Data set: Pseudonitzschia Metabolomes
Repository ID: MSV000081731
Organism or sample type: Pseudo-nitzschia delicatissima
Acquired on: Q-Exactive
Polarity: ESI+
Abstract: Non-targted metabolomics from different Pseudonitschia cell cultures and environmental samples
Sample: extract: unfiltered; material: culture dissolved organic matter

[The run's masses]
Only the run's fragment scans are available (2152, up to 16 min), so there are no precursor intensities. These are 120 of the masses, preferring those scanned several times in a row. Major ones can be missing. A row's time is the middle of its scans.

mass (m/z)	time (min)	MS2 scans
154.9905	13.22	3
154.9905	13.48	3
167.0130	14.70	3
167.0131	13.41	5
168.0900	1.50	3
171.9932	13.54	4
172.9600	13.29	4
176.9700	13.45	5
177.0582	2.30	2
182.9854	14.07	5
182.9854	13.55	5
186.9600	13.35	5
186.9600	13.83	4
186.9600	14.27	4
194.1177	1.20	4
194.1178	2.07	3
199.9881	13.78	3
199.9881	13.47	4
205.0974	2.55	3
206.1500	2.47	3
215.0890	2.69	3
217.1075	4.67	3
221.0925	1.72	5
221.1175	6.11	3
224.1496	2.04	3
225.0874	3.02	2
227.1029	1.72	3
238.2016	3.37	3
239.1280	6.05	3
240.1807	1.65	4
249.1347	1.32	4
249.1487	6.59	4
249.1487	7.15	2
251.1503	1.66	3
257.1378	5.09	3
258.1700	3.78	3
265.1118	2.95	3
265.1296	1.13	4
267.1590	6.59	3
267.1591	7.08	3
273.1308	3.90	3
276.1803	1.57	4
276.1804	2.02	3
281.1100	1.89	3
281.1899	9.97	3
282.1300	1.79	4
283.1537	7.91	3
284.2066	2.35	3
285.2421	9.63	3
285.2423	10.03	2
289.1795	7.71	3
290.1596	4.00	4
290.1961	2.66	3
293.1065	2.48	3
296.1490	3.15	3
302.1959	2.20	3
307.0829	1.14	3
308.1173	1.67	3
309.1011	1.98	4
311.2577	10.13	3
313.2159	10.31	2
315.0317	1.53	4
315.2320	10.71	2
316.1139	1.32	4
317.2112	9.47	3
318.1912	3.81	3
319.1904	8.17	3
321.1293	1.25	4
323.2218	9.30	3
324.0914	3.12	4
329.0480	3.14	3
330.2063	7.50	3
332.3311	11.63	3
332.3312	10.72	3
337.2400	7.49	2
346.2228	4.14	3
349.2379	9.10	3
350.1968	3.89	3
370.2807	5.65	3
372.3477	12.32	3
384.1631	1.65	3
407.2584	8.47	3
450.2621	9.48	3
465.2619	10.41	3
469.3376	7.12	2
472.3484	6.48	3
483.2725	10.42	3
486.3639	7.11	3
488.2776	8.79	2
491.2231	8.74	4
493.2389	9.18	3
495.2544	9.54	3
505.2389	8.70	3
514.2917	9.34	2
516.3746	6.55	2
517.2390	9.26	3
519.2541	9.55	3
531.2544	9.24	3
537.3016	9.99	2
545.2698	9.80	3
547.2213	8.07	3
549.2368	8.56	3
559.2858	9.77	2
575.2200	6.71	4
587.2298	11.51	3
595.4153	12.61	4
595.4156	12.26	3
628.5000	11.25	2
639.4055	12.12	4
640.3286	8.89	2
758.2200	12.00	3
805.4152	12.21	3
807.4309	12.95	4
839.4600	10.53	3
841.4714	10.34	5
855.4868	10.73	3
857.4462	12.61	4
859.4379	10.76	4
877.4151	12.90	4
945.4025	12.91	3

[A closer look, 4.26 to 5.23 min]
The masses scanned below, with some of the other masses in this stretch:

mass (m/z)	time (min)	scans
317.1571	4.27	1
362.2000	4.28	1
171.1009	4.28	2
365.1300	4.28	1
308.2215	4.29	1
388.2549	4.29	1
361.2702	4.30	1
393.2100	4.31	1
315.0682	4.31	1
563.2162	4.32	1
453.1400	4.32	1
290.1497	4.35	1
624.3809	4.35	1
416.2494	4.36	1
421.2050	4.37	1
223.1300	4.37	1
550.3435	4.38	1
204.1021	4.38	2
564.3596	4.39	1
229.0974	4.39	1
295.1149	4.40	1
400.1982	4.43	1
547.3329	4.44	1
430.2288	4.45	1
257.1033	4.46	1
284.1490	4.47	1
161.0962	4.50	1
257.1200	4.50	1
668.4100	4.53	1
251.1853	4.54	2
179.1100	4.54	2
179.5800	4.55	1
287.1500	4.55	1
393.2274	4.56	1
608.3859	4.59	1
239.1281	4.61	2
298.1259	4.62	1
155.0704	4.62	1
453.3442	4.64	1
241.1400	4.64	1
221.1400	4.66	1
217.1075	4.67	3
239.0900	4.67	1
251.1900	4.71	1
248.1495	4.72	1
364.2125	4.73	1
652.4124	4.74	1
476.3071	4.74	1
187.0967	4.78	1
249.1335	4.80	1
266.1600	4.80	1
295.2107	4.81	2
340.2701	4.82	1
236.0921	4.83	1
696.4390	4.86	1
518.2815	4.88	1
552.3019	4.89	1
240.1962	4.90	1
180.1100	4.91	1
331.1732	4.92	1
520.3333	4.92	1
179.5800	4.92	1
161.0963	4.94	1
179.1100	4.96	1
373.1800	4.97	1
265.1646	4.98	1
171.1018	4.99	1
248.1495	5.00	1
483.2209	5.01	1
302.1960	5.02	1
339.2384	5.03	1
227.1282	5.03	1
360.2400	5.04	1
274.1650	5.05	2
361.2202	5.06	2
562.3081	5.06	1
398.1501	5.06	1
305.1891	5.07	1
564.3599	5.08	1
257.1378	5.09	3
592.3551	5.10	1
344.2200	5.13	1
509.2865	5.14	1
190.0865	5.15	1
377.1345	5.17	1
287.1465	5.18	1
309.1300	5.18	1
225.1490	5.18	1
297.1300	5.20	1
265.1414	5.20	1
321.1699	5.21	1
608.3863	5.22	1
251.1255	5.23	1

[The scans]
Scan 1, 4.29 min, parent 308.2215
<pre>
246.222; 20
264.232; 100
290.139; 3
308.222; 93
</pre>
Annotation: Best ion formula, uncertain: C18H30NO3+.
Fragment ions:
246.222 C17H28N+ loss of CH2O3
264.232 C17H30NO+ loss of CO2
308.222 C18H30NO3+ (precursor)

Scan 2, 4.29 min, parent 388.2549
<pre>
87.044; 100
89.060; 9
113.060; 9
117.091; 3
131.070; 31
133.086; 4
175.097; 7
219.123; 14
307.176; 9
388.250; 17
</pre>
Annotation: Tentatively Octaethylene glycol, OCCOCCOCCOCCOCCOCCOCCOCCO (C16H34O9, [M+NH4]+). Class: Organooxygen compounds.
Fragment ions:
87.044 C4H7O2+
89.060 C4H9O2+
113.060 C6H9O2+
131.070 C6H11O3+
133.086 C6H13O3+
175.097 C8H15O4+
307.176 C14H27O7+
388.250 C16H38NO9+ (precursor)
Candidates for C16H34O9 [M+NH4]+, with the chance of each:
Octaethylene glycol, OCCOCCOCCOCCOCCOCCOCCOCCO, p=0.59
other, p=0.41

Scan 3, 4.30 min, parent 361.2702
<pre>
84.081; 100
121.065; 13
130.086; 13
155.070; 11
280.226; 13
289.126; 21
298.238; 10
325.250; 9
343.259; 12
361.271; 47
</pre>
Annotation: Best ion formula, uncertain: C18H37N2O5+.
Fragment ions:
84.081 C5H10N+
121.065 C8H9O+
130.086 C6H12NO2+
155.070 C8H11O3+
298.238 C17H32NO3+ loss of CH5NO2
325.250 C18H33N2O3+ loss of 2 H2O
343.259 C18H35N2O4+ loss of H2O
361.271 C18H37N2O5+ (precursor)
Candidates for C18H36N2O5 [M+H]+, with the chance of each:
OCC1NC(CCCCCCC(O)C(O)C2CCCCN2)C(O)C1O, p=0.10
other, p=0.90

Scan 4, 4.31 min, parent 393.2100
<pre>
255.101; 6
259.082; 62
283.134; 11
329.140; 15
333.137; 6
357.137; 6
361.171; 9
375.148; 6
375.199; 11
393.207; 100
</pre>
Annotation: Appears at about the same time as scan 2, and the two masses fit one molecule, C16H34O9, as [M+NH4]+ there and [M+Na]+ here. Going by this scan only: Neutral losses: H2O to 375.199.

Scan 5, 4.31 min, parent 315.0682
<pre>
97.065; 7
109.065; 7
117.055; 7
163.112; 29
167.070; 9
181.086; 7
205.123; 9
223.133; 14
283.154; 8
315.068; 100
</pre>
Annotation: Best ion formula, uncertain: C11H16NaO9+. This ion alone may not settle the call.
Fragment ions:
97.065 C6H9O+
109.065 C7H9O+
117.055 C5H9O3+ loss of C6H7NaO6
167.070 C9H11O3+ loss of C2H5NaO6
315.068 C11H16NaO9+ (precursor)

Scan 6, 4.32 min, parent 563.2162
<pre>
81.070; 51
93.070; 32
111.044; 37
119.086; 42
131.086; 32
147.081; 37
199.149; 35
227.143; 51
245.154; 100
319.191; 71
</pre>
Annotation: Formula candidates: C25H39O12S+ 0.81. Top candidate: [M+H]+ of C25H38O12S. If C25H39O12S+: fragments: 319.191 C19H27O4+, 245.154 C16H21O2+, 227.143 C16H19O+, 199.149 C15H19+, 147.081 C10H11O+, 131.086 C10H11+, 119.086 C9H11+, 111.044 C6H7O2+, 93.070 C7H9+, 81.070 C6H9+.

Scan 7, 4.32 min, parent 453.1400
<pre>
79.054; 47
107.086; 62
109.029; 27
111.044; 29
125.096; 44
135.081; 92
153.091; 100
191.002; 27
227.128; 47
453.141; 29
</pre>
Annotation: Formula candidates: C21H25O11+ 0.86; C16H30NaO11S+ 0.09. Top candidate: [M+H]+ of C21H24O11. If C21H25O11+: peaks explained: 227.128 C12H19O4+, 153.091 C9H13O2+, 135.081 C9H11O+, 125.096 C8H13O+, 111.044 C6H7O2+, 109.029 C6H5O2+, 107.086 C8H11+, 79.054 C6H7+.

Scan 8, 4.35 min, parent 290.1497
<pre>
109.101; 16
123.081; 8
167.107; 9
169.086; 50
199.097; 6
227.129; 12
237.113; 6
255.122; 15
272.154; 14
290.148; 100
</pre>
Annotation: Small ions: 167.107 C10H15O2+, 123.081 C8H11O+, 109.101 C8H13+.

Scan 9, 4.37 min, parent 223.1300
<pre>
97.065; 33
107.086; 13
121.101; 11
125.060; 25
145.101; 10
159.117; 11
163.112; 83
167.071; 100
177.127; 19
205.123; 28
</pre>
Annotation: Small ions: 97.065 C6H9O+.

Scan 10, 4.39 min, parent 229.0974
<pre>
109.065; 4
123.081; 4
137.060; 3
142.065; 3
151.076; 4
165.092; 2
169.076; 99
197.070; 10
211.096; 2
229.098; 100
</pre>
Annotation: Ion C13H13N2O2+, likely [M+H]+ of C13H12N2O2; structure open.
Fragment ions:
151.076 C9H11O2+ loss of C4H2N2
169.076 C11H9N2+ loss of C2H4O2
229.098 C13H13N2O2+ (precursor)
Candidates for C13H12N2O2 [M+H]+, with the chance of each:
methyl 4,9-dihydro-3H-pyrido[3,4-b]indole-1-carboxylate, COC(=O)C1=NCCc2c1[nH]c1ccccc21, p=0.10
methyl 4,9-dihydro-3H-pyrido[3,4-b]indole-3-carboxylate, COC(=O)C1Cc2c([nH]c3ccccc23)C=N1, p=0.08
other, p=0.82

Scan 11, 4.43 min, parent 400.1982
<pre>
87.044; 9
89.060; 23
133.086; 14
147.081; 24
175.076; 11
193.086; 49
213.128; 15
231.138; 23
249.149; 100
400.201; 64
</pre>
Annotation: Small ions: 133.086 C6H13O3+, 89.060 C4H9O2+, 87.044 C4H7O2+. Formula candidates: C19H30NO8+ 0.17.

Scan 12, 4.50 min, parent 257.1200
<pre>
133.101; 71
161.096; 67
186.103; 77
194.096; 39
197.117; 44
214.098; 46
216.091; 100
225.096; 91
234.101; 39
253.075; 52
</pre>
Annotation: Small ions: 133.101 C10H13+.

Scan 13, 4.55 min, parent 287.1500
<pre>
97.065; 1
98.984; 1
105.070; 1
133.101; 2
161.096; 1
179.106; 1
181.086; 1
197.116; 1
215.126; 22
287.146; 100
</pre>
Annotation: Small ions: 133.101 C10H13+, 97.065 C6H9O+.

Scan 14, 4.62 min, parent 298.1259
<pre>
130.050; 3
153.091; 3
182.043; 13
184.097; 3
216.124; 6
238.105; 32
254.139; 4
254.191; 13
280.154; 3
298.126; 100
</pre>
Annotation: Best ion formula, uncertain: C12H21NNaO6+.
Fragment ions:
130.050 C5H8NO3+ loss of C7H13NaO3
153.091 C9H13O2+ loss of C3H8NNaO4
182.043 C6H9NNaO4+ loss of C6H12O2
184.097 C9H14NO3+ loss of C3H7NaO3
216.124 C10H18NO4+ loss of C2H3NaO2
238.105 C10H17NNaO4+ loss of C2H4O2
298.126 C12H21NNaO6+ (precursor)

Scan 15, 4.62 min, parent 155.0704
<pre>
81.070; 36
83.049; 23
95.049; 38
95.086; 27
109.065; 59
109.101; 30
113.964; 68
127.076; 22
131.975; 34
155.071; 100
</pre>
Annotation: The ion is C8H11O3+. Possibly formed in the source.
Fragment ions:
81.070 C6H9+ loss of C2H2O3
83.049 C5H7O+ loss of C3H4O2
95.049 C6H7O+ loss of C2H4O2
109.065 C7H9O+ loss of CH2O2
127.076 C7H11O2+ loss of CO
155.071 C8H11O3+ (precursor)

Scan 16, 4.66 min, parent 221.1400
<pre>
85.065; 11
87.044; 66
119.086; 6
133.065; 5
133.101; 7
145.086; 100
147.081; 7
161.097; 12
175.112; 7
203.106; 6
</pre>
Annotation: Small ions: 145.086 C7H13O3+, 87.044 C4H7O2+, 85.065 C5H9O+.

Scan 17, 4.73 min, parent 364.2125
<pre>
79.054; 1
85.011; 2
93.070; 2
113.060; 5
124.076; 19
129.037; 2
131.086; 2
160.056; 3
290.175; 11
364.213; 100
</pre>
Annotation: Best ion formula, uncertain: C20H30NO5+.
Fragment ions:
79.054 C6H7+
93.070 C7H9+
113.060 C6H9O2+
124.076 C7H10NO+
131.086 C10H11+
290.175 C17H24NO3+ loss of C3H6O2
364.213 C20H30NO5+ (precursor)

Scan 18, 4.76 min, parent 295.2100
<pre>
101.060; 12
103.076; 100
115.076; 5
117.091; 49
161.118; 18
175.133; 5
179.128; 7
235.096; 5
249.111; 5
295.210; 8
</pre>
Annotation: Small ions: 161.118 C8H17O3+, 117.091 C6H13O2+, 103.076 C5H11O2+.

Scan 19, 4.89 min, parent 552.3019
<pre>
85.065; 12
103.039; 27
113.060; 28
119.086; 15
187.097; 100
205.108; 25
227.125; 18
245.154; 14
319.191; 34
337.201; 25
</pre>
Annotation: Best ion formula, uncertain: C25H46NO12+.
Fragment ions:
85.065 C5H9O+
103.039 C4H7O3+
113.060 C6H9O2+
119.086 C9H11+
187.097 C9H15O4+
205.108 C9H17O5+
245.154 C16H21O2+

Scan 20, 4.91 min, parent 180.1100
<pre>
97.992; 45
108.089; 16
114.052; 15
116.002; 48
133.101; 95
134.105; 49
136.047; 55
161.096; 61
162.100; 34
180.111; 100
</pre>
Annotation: The ion is C11H15O2+. The selected precursor is its M+1 isotope peak.

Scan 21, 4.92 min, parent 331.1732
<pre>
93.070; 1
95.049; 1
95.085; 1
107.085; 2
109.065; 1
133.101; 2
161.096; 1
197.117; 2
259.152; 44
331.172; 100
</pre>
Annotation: Ion C14H28NaO7+, likely [M+Na]+ of C14H28O7; structure open. This scan alone may not settle the call.
Fragment ions:
259.152 C11H24NaO5+ loss of C3H4O2
331.172 C14H28NaO7+ (precursor)

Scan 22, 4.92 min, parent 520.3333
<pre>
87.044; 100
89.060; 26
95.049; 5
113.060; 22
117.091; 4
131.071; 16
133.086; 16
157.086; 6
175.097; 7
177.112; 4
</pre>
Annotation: [M+NH4]+ of C22H46O12, probably undecaethylene glycol, OCCOCCOCCOCCOCCOCCOCCOCCOCCOCCOCCO. Class: Organooxygen compounds.
Fragment ions:
87.044 C4H7O2+
89.060 C4H9O2+
95.049 C6H7O+
113.060 C6H9O2+
131.071 C6H11O3+
133.086 C6H13O3+
157.086 C8H13O3+
175.097 C8H15O4+
177.112 C8H17O4+
Candidates for C22H46O12 [M+NH4]+, with the chance of each:
undecaethylene glycol, OCCOCCOCCOCCOCCOCCOCCOCCOCCOCCOCCO, p=0.71
other, p=0.29

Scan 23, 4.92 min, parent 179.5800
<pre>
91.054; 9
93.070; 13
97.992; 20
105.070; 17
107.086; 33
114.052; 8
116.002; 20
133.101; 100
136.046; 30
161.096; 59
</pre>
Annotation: No annotation.

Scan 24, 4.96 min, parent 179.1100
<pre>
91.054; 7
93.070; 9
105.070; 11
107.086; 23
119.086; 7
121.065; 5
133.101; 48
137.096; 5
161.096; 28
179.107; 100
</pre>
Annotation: No annotation.

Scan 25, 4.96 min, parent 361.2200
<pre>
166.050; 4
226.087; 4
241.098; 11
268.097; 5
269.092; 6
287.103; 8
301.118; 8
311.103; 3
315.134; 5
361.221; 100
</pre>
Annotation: The ion is C16H34NaO7+. This ion alone may not settle the call.

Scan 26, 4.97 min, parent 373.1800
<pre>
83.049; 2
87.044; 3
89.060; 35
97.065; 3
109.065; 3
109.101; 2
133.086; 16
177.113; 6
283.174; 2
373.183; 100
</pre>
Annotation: Small ions: 133.086 C6H13O3+, 109.101 C8H13+, 109.065 C7H9O+, 97.065 C6H9O+, 89.060 C4H9O2+, 87.044 C4H7O2+, 83.049 C5H7O+. Formula candidates: C17H29N2O5S+ 0.12.

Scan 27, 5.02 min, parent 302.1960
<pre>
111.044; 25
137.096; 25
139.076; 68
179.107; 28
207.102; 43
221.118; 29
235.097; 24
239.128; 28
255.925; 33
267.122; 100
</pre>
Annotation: The ion is C15H28NO5+. This scan alone may not settle the call.
Fragment ions:
111.044 C6H7O2+ loss of C9H21NO3
137.096 C9H13O+ loss of C6H15NO4
139.076 C8H11O2+ loss of C7H17NO3
207.102 C12H15O3+
221.118 C13H17O3+
239.128 C13H19O4+

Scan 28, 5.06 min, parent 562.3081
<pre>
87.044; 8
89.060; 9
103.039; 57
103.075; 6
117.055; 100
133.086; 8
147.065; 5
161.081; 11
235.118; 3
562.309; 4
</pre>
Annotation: Tentatively COC(=O)COCCOCCOCCOCCOCCOCCOCCOCCOCCOCC(=O)O (C23H44O14, [M+NH4]+). Class: Carboxylic acids and derivatives.
Fragment ions:
87.044 C4H7O2+
89.060 C4H9O2+
103.039 C4H7O3+
103.075 C5H11O2+
117.055 C5H9O3+
133.086 C6H13O3+
147.065 C6H11O4+
161.081 C7H13O4+
562.309 C23H48NO14+ (precursor)
Candidates for C23H44O14 [M+NH4]+, with the chance of each:
COC(=O)COCCOCCOCCOCCOCCOCCOCCOCCOCCOCC(=O)O, p=0.63
other, p=0.37

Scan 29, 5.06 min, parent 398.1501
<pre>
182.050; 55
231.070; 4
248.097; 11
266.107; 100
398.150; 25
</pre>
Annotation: [M+H]+ of C16H23N5O5S, probably 2-Methylthioribosyl-trans-zeatin, CSc1nc(NCC=C(C)CO)c2ncn(C3OC(CO)C(O)C3O)c2n1.
Fragment ions:
182.050 C6H8N5S+
231.070 C11H11N4S+ loss of C5H13NO5
248.097 C11H14N5S+ loss of C5H10O5
266.107 C11H16N5OS+ loss of C5H8O4
398.150 C16H24N5O5S+ (precursor)
Candidates for C16H23N5O5S [M+H]+, with the chance of each:
2-Methylthioribosyl-trans-zeatin, CSc1nc(NCC=C(C)CO)c2ncn(C3OC(CO)C(O)C3O)c2n1, p=0.71
other, p=0.29

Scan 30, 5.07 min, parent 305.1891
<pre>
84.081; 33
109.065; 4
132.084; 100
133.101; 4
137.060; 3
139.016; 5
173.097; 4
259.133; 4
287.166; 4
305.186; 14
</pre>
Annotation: Best ion formula, uncertain: C17H25N2O3+. Some main peaks are unassigned, so the spectrum may be mixed.

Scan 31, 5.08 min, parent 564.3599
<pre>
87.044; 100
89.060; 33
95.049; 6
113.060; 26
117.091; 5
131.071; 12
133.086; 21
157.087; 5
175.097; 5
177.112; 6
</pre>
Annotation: [M+NH4]+ of C24H50O13, probably dodecaethylene glycol, OCCOCCOCCOCCOCCOCCOCCOCCOCCOCCOCCOCCO. Class: Organooxygen compounds.
Fragment ions:
87.044 C4H7O2+
89.060 C4H9O2+
95.049 C6H7O+
113.060 C6H9O2+
117.091 C6H13O2+
131.071 C6H11O3+
133.086 C6H13O3+
157.087 C8H13O3+
175.097 C8H15O4+
177.112 C8H17O4+
Candidates for C24H50O13 [M+NH4]+, with the chance of each:
dodecaethylene glycol, OCCOCCOCCOCCOCCOCCOCCOCCOCCOCCOCCOCCO, p=0.86
other, p=0.14

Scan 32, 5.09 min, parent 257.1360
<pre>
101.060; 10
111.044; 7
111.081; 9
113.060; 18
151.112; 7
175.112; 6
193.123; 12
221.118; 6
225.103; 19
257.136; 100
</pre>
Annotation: Small ions: 101.060 C5H9O2+.

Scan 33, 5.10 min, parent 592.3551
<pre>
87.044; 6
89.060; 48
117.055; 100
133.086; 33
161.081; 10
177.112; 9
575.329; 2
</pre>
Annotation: [M+NH4]+ of C25H50O14, probably COC(=O)COCCOCCOCCOCCOCCOCCOCCOCCOCCOCCOCCO. Class: Carboxylic acids and derivatives.
Fragment ions:
87.044 C4H7O2+
89.060 C4H9O2+
117.055 C5H9O3+
133.086 C6H13O3+
161.081 C7H13O4+
177.112 C8H17O4+
Candidates for C25H50O14 [M+NH4]+, with the chance of each:
COC(=O)COCCOCCOCCOCCOCCOCCOCCOCCOCCOCCOCCO, p=0.74
other, p=0.26

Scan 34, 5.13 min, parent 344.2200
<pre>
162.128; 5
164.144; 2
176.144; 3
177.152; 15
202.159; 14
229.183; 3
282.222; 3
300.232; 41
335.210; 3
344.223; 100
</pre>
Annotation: Small ions: 164.144 C11H18N+, 162.128 C11H16N+.

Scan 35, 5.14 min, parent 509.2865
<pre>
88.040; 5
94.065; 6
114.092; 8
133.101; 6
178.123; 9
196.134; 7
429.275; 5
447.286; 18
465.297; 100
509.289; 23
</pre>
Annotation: Best ion formula, uncertain: C26H41N2O8+.
Fragment ions:
88.040 C3H6NO2+
94.065 C6H8N+
114.092 C6H12NO+
133.101 C10H13+
178.123 C11H16NO+
196.134 C11H18NO2+
429.275 C25H37N2O4+ loss of CH4O4
447.286 C25H39N2O5+ loss of CH2O3
465.297 C25H41N2O6+ loss of CO2
509.289 C26H41N2O8+ (precursor)

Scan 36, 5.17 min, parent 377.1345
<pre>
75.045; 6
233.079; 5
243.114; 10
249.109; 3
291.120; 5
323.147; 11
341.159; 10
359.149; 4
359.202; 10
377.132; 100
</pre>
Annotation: Small ions: 75.045 C3H7O2+.

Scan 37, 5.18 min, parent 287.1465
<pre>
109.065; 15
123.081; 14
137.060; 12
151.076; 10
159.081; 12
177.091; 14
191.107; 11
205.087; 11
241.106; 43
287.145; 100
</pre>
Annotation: Neutral losses: C2H6O to 241.106. Small ions: 123.081 C8H11O+, 109.065 C7H9O+. Formula candidates: C12H24NaO6+ 0.37.

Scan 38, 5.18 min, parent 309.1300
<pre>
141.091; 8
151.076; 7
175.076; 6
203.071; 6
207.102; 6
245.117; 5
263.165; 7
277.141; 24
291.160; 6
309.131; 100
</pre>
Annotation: Best ion formula, uncertain: C14H22NaO6+. This ion alone may not settle the call.
Fragment ions:
141.091 C8H13O2+ loss of C6H9NaO4
151.076 C9H11O2+ loss of C5H11NaO4
175.076 C11H11O2+
203.071 C12H11O3+
207.102 C12H15O3+
309.131 C14H22NaO6+ (precursor)

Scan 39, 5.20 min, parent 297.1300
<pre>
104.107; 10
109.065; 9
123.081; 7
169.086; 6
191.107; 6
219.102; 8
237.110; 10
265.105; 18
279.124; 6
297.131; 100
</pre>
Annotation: Best ion formula, uncertain: C13H22NaO6+. This ion alone may not settle the call.
Fragment ions:
109.065 C7H9O+ loss of C6H13NaO5
123.081 C8H11O+ loss of C5H11NaO5
169.086 C9H13O3+ loss of C4H9NaO3
191.107 C12H15O2+
219.102 C13H15O3+
237.110 C11H18NaO4+ loss of C2H4O2
265.105 C12H18NaO5+ loss of CH4O
297.131 C13H22NaO6+ (precursor)

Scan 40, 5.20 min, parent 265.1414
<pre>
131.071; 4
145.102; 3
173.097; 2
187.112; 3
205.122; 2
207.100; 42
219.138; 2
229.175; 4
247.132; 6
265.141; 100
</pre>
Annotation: Ion C13H22NaO4+, likely [M+Na]+ of C13H22O4; structure open.
Fragment ions:
131.071 C6H11O3+ loss of C7H11NaO
145.102 C11H13+
173.097 C12H13O+
187.112 C13H15O+
205.122 C13H17O2+
207.100 C10H16NaO3+ loss of C3H6O
247.132 C13H20NaO3+ loss of H2O
265.141 C13H22NaO4+ (precursor)

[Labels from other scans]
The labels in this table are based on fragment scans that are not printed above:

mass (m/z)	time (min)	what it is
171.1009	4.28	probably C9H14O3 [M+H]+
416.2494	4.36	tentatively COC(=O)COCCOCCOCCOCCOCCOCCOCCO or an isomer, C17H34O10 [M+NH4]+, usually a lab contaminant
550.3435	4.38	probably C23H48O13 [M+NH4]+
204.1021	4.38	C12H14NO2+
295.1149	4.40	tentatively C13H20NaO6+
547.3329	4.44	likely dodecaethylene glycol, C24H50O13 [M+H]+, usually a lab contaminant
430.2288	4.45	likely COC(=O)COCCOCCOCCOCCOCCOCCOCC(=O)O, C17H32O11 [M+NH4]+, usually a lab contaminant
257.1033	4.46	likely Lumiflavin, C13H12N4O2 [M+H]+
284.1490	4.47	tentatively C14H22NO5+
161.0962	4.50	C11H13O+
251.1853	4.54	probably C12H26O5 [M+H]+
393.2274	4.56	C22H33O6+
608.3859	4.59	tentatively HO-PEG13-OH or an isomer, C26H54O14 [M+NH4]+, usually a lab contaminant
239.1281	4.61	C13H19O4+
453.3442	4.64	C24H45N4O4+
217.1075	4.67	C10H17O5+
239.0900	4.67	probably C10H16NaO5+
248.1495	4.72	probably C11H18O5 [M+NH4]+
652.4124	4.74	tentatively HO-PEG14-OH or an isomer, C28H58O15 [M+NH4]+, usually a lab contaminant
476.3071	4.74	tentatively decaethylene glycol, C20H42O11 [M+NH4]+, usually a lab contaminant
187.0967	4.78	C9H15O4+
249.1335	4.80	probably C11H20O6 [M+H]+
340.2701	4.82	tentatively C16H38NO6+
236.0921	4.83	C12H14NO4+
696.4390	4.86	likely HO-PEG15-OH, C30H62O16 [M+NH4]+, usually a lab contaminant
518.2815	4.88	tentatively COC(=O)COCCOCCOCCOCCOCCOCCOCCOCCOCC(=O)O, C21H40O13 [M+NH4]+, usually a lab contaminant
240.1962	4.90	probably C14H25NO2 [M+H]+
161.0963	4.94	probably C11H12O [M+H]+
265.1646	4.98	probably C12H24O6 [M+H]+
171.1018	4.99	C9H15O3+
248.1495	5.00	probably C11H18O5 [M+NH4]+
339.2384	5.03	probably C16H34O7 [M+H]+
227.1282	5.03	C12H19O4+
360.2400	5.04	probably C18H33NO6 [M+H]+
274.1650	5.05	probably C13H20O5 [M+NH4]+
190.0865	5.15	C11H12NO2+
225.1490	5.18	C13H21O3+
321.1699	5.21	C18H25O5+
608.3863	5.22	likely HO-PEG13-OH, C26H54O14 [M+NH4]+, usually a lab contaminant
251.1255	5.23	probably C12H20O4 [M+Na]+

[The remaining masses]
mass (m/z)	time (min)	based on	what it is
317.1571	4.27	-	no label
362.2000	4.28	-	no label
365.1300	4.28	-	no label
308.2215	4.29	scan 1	tentatively C18H30NO3+
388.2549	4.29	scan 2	tentatively Octaethylene glycol, C16H34O9 [M+NH4]+, usually a lab contaminant
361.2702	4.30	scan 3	tentatively C18H37N2O5+
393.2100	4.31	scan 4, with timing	probably [M+Na]+ of the molecule that gives 388.2549 (tentatively Octaethylene glycol), usually a lab contaminant
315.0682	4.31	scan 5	tentatively C11H16NaO9+
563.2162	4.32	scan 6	no label
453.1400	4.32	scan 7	no label
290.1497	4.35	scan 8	no label
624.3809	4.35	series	probably an ethoxylated polymer, in a series with steps of C2H4O
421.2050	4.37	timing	probably [M+Na]+ of the molecule that gives 416.2494 (tentatively COC(=O)COCCOCCOCCOCCOCCOCCOCCO or an isomer), usually a lab contaminant
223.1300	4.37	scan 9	no label
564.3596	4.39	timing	probably [M+NH4]+ of the molecule that gives 547.3329 (likely dodecaethylene glycol), usually a lab contaminant
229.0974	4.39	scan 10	probably C13H12N2O2 [M+H]+
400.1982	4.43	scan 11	no label
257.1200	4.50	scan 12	no label
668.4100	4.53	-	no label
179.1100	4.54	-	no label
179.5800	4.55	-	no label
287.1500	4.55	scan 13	no label
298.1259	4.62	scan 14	tentatively C12H21NNaO6+
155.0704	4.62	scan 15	C8H11O3+
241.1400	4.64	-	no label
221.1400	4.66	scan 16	no label
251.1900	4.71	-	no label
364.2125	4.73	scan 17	tentatively C20H30NO5+
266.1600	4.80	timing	probably [M+NH4]+ of the molecule that gives 249.1335 (C11H20O6)
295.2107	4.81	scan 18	no label
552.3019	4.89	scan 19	tentatively C25H46NO12+
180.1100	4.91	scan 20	perhaps an isotope peak of C11H15O2+
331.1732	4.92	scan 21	probably C14H28O7 [M+Na]+
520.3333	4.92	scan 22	likely undecaethylene glycol, C22H46O12 [M+NH4]+, usually a lab contaminant
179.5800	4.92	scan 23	no label
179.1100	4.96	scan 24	no label
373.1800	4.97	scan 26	no label
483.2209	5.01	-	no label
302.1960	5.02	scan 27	probably C15H28NO5+
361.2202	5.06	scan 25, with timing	probably [M+Na]+ of the molecule that gives 339.2384 (C16H34O7)
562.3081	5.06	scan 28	tentatively COC(=O)COCCOCCOCCOCCOCCOCCOCCOCCOCCOCC(=O)O, C23H44O14 [M+NH4]+, usually a lab contaminant
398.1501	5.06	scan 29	likely 2-Methylthioribosyl-trans-zeatin, C16H23N5O5S [M+H]+
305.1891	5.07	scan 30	tentatively C17H25N2O3+ (the spectrum may be mixed)
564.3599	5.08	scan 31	likely dodecaethylene glycol, C24H50O13 [M+NH4]+, usually a lab contaminant
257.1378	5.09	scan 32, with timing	probably [M+H]+ of the molecule that gives 274.1650 (C13H20O5)
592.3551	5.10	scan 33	likely COC(=O)COCCOCCOCCOCCOCCOCCOCCOCCOCCOCCOCCO, C25H50O14 [M+NH4]+, usually a lab contaminant
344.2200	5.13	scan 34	no label
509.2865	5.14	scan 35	tentatively C26H41N2O8+
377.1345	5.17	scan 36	no label
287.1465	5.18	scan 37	no label
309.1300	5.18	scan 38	tentatively C14H22NaO6+
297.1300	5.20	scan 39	tentatively C13H22NaO6+
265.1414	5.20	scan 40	probably C13H22O4 [M+Na]+

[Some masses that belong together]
- At 4.29 min, 2 masses probably come from one molecule, tentatively Octaethylene glycol (C16H34O9), usually a lab contaminant: 388.2549 [M+NH4]+ and 393.2100 [M+Na]+.
- At 4.36 min, 2 masses probably come from one molecule, tentatively COC(=O)COCCOCCOCCOCCOCCOCCOCCO or an isomer (C17H34O10), usually a lab contaminant: 416.2494 [M+NH4]+ and 421.2050 [M+Na]+.
- At 4.44 min, 2 masses probably come from one molecule, likely dodecaethylene glycol (C24H50O13), usually a lab contaminant: 547.3329 [M+H]+ and 564.3596 [M+NH4]+.
- At 4.80 min, 2 masses probably come from one molecule, C11H20O6: 249.1335 [M+H]+ and 266.1600 [M+NH4]+.
- At 5.03 min, 2 masses probably come from one molecule, C16H34O7: 339.2384 [M+H]+ and 361.2202 [M+Na]+.
- At 5.05 min, 2 masses probably come from one molecule, C13H20O5: 274.1650 [M+NH4]+ and 257.1378 [M+H]+.